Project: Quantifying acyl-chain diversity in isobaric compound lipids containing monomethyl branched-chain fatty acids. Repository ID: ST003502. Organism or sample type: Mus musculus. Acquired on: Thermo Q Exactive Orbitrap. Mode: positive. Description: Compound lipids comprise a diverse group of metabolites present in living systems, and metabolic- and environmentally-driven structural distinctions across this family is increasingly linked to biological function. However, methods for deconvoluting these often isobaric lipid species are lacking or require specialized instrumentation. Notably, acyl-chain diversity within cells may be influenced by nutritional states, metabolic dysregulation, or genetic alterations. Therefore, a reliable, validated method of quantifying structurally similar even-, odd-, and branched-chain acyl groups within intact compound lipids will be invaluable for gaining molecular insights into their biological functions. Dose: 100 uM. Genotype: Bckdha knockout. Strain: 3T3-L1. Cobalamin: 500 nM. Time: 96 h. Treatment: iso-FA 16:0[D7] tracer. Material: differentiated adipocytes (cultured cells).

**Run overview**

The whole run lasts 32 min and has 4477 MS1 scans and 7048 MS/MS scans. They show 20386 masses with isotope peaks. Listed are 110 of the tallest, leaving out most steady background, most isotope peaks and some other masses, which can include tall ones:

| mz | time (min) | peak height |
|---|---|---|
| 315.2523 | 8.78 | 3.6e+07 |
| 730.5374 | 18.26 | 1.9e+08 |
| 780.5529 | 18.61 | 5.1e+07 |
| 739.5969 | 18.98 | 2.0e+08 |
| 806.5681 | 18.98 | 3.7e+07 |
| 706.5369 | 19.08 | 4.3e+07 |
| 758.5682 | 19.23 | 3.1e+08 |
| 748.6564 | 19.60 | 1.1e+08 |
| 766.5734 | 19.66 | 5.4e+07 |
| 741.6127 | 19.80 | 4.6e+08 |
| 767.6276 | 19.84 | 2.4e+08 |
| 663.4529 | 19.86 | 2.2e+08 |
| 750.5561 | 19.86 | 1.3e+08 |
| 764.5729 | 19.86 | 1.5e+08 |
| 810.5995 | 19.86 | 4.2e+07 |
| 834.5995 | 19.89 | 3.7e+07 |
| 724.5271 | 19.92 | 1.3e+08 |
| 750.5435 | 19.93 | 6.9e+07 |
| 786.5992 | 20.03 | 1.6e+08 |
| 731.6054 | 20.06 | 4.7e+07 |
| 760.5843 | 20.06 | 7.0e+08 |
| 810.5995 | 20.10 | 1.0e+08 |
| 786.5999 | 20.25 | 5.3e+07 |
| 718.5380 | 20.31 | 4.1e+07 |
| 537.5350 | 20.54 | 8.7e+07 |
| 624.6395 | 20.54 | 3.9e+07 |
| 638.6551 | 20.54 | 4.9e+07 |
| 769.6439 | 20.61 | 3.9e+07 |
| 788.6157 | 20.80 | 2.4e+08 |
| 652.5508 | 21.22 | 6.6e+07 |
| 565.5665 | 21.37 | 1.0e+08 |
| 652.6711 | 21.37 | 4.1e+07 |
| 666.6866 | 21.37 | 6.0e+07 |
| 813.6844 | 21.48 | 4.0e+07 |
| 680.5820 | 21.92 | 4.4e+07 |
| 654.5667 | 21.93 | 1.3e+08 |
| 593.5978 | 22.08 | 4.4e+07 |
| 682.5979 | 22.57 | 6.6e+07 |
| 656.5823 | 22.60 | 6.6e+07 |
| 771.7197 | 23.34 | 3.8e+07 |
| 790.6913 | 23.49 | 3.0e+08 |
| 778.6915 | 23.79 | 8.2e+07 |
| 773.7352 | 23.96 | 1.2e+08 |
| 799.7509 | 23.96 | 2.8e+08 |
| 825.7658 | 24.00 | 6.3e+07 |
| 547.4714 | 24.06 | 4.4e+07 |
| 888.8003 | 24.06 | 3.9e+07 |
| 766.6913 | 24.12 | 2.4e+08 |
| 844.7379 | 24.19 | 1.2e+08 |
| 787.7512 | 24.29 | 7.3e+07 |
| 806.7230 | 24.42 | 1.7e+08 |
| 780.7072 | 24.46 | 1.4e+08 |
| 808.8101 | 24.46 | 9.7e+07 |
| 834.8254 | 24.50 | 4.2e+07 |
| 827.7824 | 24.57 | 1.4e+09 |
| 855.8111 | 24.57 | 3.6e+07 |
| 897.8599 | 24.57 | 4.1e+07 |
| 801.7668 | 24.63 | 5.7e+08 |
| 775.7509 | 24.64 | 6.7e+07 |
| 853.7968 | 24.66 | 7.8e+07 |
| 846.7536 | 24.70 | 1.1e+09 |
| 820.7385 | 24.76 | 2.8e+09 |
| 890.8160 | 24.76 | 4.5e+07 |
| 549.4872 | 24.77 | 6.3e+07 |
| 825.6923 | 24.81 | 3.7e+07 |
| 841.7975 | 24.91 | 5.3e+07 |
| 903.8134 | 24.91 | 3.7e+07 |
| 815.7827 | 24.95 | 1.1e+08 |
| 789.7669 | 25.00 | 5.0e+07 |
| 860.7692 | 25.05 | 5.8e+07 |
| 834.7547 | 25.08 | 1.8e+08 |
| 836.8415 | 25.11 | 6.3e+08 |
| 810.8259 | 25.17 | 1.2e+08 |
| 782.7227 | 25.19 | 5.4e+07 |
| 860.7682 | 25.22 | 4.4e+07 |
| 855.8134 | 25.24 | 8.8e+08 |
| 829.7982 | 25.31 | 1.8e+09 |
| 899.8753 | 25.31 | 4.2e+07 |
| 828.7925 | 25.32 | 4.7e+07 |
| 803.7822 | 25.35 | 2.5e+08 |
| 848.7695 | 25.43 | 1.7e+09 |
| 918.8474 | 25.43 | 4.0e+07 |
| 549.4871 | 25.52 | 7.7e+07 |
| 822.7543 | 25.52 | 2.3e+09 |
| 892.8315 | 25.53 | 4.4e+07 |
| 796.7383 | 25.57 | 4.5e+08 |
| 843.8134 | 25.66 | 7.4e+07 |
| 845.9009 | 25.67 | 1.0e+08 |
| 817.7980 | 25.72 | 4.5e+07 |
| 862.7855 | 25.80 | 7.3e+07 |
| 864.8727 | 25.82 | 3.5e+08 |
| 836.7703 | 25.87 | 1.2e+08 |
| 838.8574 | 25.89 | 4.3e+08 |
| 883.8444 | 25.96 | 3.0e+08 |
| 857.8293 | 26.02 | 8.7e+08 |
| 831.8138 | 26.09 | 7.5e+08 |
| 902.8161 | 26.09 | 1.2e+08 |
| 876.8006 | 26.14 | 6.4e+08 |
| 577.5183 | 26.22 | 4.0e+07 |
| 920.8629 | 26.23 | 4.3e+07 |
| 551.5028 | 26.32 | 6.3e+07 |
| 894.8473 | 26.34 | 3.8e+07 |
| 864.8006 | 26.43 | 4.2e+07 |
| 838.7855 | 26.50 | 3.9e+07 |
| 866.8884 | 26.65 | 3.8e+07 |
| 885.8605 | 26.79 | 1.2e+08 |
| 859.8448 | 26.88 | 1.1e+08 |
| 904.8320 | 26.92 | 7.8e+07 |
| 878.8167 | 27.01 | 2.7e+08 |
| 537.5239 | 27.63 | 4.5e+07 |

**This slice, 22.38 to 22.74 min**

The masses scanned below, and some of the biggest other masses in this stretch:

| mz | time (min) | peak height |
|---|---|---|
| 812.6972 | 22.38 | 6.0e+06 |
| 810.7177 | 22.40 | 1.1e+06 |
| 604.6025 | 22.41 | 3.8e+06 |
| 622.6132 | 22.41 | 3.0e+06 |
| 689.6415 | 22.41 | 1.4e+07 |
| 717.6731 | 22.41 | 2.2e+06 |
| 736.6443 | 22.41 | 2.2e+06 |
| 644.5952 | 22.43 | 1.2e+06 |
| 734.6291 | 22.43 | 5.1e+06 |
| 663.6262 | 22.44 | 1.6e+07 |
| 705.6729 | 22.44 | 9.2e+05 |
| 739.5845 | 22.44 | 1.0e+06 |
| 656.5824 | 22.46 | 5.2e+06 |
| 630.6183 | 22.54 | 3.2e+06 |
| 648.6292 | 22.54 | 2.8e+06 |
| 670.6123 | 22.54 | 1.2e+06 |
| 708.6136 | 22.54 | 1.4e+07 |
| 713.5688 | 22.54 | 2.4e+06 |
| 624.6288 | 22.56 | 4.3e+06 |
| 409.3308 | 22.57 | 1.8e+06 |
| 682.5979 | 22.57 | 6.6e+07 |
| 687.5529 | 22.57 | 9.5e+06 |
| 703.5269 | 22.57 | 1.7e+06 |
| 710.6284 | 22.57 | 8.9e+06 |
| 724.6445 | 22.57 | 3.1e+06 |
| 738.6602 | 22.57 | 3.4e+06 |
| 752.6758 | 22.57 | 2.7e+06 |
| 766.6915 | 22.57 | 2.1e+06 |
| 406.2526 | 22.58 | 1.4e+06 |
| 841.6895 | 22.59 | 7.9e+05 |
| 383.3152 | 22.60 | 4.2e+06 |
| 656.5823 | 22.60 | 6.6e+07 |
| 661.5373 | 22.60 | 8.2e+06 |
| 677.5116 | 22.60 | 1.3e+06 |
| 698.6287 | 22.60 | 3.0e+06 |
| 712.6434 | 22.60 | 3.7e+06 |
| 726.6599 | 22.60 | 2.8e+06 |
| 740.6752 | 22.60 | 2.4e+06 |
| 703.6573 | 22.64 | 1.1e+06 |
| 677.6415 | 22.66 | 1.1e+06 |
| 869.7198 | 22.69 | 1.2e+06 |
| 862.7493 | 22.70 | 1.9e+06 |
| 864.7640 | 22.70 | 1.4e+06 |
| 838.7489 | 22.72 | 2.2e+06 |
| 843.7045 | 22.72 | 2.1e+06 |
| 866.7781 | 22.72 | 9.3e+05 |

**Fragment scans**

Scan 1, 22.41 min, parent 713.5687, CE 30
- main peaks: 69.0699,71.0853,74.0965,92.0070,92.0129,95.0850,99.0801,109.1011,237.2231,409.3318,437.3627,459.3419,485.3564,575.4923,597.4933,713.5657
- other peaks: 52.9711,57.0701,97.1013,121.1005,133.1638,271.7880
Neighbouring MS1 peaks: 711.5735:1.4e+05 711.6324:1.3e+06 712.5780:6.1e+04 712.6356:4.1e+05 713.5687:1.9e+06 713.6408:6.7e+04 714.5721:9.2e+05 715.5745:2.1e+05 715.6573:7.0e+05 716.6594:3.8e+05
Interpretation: Ion formula probably C43H78NaO6+.

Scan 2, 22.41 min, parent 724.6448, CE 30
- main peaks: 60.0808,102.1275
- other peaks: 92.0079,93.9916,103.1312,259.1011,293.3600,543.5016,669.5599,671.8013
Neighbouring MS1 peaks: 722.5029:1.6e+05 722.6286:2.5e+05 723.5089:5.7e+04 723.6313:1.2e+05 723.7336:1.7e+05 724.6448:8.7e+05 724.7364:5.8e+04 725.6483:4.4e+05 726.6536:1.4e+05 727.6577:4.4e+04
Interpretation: Assigned product ions: 102.1275 C6H16N+, 60.0808 C3H10N+. Ion formula probably C44H86NO6+.

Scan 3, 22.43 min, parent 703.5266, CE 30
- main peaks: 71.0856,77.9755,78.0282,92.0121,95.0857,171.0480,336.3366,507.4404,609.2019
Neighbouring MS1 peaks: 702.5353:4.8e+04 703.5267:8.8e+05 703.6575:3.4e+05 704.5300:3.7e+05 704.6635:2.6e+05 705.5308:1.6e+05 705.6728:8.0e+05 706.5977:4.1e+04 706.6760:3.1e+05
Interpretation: The ion is C41H76KO6+. This ion alone may not settle the call. Much of the strong signal is not assigned to this ion.

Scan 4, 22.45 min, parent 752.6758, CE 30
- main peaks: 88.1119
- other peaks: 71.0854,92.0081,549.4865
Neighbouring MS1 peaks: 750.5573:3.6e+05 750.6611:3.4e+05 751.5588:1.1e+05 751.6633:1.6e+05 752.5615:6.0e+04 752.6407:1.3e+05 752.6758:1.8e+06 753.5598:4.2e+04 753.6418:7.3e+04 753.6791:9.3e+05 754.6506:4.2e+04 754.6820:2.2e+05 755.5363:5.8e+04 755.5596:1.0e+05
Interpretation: Ion formula probably C46H90NO6+.

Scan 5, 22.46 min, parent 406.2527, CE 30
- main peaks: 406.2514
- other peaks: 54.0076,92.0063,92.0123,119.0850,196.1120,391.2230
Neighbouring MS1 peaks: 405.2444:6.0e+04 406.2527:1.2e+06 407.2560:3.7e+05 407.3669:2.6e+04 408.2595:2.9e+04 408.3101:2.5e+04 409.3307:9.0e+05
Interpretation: Ion formula probably C30H32N+. A better scan would help confirm this.

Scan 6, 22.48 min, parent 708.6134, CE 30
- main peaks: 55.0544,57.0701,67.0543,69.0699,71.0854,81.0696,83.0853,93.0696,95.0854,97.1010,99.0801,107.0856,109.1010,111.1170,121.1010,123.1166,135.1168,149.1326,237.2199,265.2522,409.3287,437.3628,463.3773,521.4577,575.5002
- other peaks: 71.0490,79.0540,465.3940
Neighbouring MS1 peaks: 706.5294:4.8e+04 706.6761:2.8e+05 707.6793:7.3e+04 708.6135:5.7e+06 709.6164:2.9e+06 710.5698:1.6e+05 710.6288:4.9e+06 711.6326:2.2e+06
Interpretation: triacylglycerol; TG 40:2; C43H78O6; [M+NH4]+. Sum composition; the individual chains are not resolved.

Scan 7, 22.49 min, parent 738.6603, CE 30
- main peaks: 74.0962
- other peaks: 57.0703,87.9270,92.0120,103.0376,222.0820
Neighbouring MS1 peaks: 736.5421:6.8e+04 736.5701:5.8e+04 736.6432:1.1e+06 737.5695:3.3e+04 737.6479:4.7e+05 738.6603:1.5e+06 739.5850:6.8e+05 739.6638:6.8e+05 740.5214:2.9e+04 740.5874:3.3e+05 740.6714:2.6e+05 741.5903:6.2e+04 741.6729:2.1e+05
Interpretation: Ion formula probably C45H88NO6+. A better scan would help confirm this.

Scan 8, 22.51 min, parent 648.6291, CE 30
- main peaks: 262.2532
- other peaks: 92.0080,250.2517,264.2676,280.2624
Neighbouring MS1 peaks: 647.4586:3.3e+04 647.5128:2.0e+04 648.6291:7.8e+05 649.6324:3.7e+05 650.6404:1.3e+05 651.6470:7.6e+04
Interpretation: Fragments: 280.2624 C18H34NO+, 262.2532 C18H32N+, 250.2517 C17H32N+. Tentatively the lipid Cer 42:2;O2 (C42H81NO3, [M+H]+).

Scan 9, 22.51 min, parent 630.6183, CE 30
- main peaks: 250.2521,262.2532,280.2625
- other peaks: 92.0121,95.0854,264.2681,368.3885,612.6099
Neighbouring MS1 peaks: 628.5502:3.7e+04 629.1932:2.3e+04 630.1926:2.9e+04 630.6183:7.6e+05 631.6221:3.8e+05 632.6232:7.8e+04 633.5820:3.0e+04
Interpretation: Tentatively the lipid Cer 42:2;O2 (C42H81NO3, [M+H-H2O]+).

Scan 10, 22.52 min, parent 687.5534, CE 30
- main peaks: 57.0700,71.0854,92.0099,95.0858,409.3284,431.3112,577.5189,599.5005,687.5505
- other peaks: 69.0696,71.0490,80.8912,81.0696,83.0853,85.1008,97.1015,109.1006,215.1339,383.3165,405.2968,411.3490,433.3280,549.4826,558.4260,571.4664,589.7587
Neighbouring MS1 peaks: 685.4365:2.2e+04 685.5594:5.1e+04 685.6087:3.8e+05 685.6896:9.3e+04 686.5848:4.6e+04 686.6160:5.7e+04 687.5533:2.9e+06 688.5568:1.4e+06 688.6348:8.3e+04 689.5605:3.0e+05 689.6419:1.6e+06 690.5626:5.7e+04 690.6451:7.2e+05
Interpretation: Comes out with scan 3, and the two masses fit one molecule, C41H76O6, as [M+K]+ there and [M+Na]+ here. The ion is then C41H76NaO6+.

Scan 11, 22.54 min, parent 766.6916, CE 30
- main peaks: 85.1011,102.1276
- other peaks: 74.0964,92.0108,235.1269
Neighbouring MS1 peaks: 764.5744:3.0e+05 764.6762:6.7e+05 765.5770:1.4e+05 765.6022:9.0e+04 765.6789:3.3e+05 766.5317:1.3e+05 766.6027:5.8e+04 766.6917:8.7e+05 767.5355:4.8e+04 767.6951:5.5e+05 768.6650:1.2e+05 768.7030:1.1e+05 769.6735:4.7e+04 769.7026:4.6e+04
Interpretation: Small ions: 102.1276 C6H16N+, 85.1011 C6H13+, 74.0964 C4H12N+.

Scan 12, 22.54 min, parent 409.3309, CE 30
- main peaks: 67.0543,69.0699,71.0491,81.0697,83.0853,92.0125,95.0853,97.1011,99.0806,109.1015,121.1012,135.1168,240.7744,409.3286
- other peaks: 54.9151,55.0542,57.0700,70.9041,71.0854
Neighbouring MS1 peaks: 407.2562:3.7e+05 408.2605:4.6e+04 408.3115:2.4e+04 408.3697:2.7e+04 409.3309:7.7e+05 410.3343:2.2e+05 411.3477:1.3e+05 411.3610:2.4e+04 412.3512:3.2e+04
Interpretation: Elutes with scan 1, whose fragments include this mass, so it may be a piece formed before the scan. From this scan alone: The ion is C25H45O4+. Possibly formed in the source.

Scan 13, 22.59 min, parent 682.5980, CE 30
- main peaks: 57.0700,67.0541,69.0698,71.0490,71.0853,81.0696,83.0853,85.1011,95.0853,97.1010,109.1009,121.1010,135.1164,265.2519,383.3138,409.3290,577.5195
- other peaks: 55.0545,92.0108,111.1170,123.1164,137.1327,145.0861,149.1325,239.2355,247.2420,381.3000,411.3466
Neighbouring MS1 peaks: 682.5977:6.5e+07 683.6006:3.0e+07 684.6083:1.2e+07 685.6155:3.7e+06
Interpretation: Comes out with scan 10, and together they fit one molecule, C41H76O6, as [M+Na]+ there and [M+NH4]+ here. The ion is then C41H80NO6+.

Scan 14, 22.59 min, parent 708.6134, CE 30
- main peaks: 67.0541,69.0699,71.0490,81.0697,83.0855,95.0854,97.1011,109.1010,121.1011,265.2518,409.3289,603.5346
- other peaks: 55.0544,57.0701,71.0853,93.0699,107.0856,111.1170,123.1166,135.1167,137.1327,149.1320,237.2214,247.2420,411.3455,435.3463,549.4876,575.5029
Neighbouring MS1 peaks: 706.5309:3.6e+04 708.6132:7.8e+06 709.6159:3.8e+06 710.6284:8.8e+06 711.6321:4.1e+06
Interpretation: Ion C43H82NO6+, likely [M+NH4]+ of C43H78O6; structure open.

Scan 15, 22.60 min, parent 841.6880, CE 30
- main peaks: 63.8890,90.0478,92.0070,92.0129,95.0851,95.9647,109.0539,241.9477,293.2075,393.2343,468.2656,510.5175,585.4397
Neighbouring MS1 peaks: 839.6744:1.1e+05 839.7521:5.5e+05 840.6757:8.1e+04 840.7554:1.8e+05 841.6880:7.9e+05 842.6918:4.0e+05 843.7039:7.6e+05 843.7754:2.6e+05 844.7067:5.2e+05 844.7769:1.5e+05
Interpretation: Ion formula probably C51H94NaO7+. This ion alone may not settle the call.

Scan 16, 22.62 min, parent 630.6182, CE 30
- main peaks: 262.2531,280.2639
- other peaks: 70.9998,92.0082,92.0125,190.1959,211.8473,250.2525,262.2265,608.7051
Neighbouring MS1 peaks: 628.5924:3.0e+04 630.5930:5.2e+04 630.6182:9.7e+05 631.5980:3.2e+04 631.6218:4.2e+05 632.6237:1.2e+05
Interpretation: The ion is C42H80NO2+.

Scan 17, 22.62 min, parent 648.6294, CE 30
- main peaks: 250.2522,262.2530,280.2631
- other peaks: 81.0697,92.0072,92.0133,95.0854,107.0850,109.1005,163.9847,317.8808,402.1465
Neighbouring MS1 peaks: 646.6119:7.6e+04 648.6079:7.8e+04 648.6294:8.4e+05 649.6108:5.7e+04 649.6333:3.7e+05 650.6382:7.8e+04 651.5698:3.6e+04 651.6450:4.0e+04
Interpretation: Tentatively the lipid Cer 42:2;O2 (C42H81NO3, [M+H]+).

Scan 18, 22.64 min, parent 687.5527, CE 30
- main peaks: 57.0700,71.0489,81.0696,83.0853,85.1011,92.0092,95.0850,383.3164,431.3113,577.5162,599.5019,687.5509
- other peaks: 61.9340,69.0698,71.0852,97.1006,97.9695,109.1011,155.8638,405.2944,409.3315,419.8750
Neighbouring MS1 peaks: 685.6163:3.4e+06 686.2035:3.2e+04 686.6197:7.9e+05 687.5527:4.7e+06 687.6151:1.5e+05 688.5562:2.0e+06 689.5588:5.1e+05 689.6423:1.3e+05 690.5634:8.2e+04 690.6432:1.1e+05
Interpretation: This mass peaks at the same time as that of scan 3, and together they fit one molecule, C41H76O6, as [M+K]+ there and [M+Na]+ here. So this ion is probably C41H76NaO6+.

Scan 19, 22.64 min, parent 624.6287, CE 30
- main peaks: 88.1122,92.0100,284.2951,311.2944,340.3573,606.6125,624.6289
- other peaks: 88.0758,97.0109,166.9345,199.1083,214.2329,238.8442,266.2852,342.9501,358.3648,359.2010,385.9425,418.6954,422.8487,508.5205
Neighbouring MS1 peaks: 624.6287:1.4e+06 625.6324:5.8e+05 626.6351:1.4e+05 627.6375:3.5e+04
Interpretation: Tentatively 2-[2-hydroxyethyl(octadecyl)amino]ethyl octadecanoate, CCCCCCCCCCCCCCCCCCN(CCO)CCOC(=O)CCCCCCCCCCCCCCCCC or a related isomer (C40H81NO3, [M+H]+). Likely class: Fatty Acyls. A better scan would help confirm this.

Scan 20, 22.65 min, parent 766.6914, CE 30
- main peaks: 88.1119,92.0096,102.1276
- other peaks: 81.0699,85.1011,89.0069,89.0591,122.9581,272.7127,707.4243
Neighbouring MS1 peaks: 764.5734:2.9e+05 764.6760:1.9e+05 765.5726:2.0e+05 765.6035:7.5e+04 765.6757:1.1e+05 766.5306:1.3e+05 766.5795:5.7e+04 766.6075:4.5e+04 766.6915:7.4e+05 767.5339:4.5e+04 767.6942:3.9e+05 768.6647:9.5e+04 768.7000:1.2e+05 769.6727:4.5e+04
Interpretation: Small ions: 102.1276 C6H16N+, 89.0591 C4H9O2+, 88.1119 C5H14N+, 85.1011 C6H13+.

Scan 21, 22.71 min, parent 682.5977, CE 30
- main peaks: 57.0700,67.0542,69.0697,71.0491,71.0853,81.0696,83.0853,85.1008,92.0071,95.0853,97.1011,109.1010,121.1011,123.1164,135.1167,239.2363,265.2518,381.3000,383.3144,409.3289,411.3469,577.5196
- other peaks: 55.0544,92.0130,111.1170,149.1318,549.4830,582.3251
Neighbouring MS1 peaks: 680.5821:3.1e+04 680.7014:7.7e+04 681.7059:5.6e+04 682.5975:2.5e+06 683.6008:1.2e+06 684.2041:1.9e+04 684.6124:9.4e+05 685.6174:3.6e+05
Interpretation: Elutes with scan 10, and the two masses fit one molecule, C41H76O6, as [M+Na]+ there and [M+NH4]+ here. Lipid: TG 38:1 (C41H76O6, [M+NH4]+).

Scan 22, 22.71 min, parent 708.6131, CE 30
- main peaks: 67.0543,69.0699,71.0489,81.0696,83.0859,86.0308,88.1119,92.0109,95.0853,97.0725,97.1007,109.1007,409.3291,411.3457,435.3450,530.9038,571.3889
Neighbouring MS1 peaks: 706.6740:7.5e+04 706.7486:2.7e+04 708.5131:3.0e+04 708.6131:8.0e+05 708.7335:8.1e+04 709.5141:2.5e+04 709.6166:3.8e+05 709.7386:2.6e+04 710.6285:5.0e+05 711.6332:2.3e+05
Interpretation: The ion is C43H82NO6+. Likely class: Glycerolipids.

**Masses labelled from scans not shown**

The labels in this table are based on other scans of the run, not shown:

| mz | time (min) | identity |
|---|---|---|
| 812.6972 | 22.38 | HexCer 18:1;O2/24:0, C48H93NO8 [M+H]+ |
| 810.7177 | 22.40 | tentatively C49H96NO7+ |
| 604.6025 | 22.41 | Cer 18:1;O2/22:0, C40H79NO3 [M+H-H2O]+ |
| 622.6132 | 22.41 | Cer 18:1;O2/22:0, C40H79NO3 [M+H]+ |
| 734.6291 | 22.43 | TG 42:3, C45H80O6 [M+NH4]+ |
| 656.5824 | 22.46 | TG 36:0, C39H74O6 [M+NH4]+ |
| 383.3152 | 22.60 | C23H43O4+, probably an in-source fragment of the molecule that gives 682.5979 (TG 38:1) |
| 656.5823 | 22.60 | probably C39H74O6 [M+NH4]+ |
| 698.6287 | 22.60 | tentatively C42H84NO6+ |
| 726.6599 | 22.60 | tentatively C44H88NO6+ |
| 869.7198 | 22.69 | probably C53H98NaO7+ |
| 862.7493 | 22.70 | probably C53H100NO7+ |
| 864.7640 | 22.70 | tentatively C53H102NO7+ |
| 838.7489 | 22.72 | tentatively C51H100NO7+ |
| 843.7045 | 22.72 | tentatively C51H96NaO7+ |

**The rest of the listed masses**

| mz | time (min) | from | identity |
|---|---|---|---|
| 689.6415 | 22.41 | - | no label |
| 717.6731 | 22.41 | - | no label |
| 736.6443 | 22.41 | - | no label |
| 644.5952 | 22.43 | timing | probably [M+Na]+ of the molecule that gives 622.6132 (Cer 18:1;O2/22:0) |
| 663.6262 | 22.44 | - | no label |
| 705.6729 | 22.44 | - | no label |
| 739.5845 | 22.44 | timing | probably [M+Na]+ of the molecule that gives 734.6291 (TG 42:3) |
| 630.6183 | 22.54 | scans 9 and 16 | tentatively Cer 42:2;O2, C42H81NO3 [M+H-H2O]+ |
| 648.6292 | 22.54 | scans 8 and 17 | tentatively Cer 42:2;O2, C42H81NO3 [M+H]+ |
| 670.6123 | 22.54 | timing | probably [M+Na]+ of the molecule that gives 648.6292 (tentatively Cer 42:2;O2) |
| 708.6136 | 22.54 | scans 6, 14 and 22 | TG 40:2, C43H78O6 [M+NH4]+ |
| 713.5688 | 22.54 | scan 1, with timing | probably [M+Na]+ of the molecule that gives 708.6136 (TG 40:2) |
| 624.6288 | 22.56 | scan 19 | tentatively 2-[2-hydroxyethyl(octadecyl)amino]ethyl octadecanoate or an isomer, C40H81NO3 [M+H]+, usually a lab contaminant |
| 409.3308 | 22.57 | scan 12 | C25H45O4+ |
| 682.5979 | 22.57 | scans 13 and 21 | TG 38:1, C41H76O6 [M+NH4]+ |
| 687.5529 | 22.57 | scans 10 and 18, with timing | probably [M+Na]+ of the molecule that gives 682.5979 (TG 38:1) |
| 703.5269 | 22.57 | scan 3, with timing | probably [M+K]+ of the molecule that gives 682.5979 (TG 38:1) |
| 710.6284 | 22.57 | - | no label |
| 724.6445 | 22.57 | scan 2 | tentatively C44H86NO6+ |
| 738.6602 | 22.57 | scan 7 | tentatively C45H88NO6+ |
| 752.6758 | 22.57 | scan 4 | tentatively C46H90NO6+ |
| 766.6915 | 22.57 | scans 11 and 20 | no label |
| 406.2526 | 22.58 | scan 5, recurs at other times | tentatively C30H32N+ (perhaps background, or a peak's tail) |
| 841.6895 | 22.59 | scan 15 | tentatively C51H94NaO7+ |
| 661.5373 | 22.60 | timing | probably [M+Na]+ of the molecule that gives 656.5823 (C39H74O6) |
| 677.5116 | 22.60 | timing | probably [M+K]+ of the molecule that gives 656.5823 (C39H74O6) |
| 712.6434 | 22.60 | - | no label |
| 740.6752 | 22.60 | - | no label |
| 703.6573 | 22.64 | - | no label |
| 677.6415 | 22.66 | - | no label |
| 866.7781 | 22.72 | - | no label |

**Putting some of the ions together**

- At 22.41 min, 2 masses probably come from one molecule, Cer 18:1;O2/22:0 (C40H79NO3): 622.6132 [M+H]+ and 644.5952 [M+Na]+.
- At 22.43 min, 2 masses probably come from one molecule, TG 42:3 (C45H80O6): 734.6291 [M+NH4]+ and 739.5845 [M+Na]+.
- At 22.54 min, 2 masses probably come from one molecule, TG 40:2 (C43H78O6): 708.6136 [M+NH4]+ and 713.5688 [M+Na]+.
- At 22.54 min, 2 masses probably come from one molecule, tentatively Cer 42:2;O2 (C42H81NO3): 648.6292 [M+H]+ and 670.6123 [M+Na]+.
- At 22.57 min, 4 masses probably come from one molecule, TG 38:1 (C41H76O6): 682.5979 [M+NH4]+, 687.5529 [M+Na]+, 703.5269 [M+K]+ and 383.3152 fragment.
- At 22.60 min, 3 masses probably come from one molecule, C39H74O6: 656.5823 [M+NH4]+, 661.5373 [M+Na]+ and 677.5116 [M+K]+.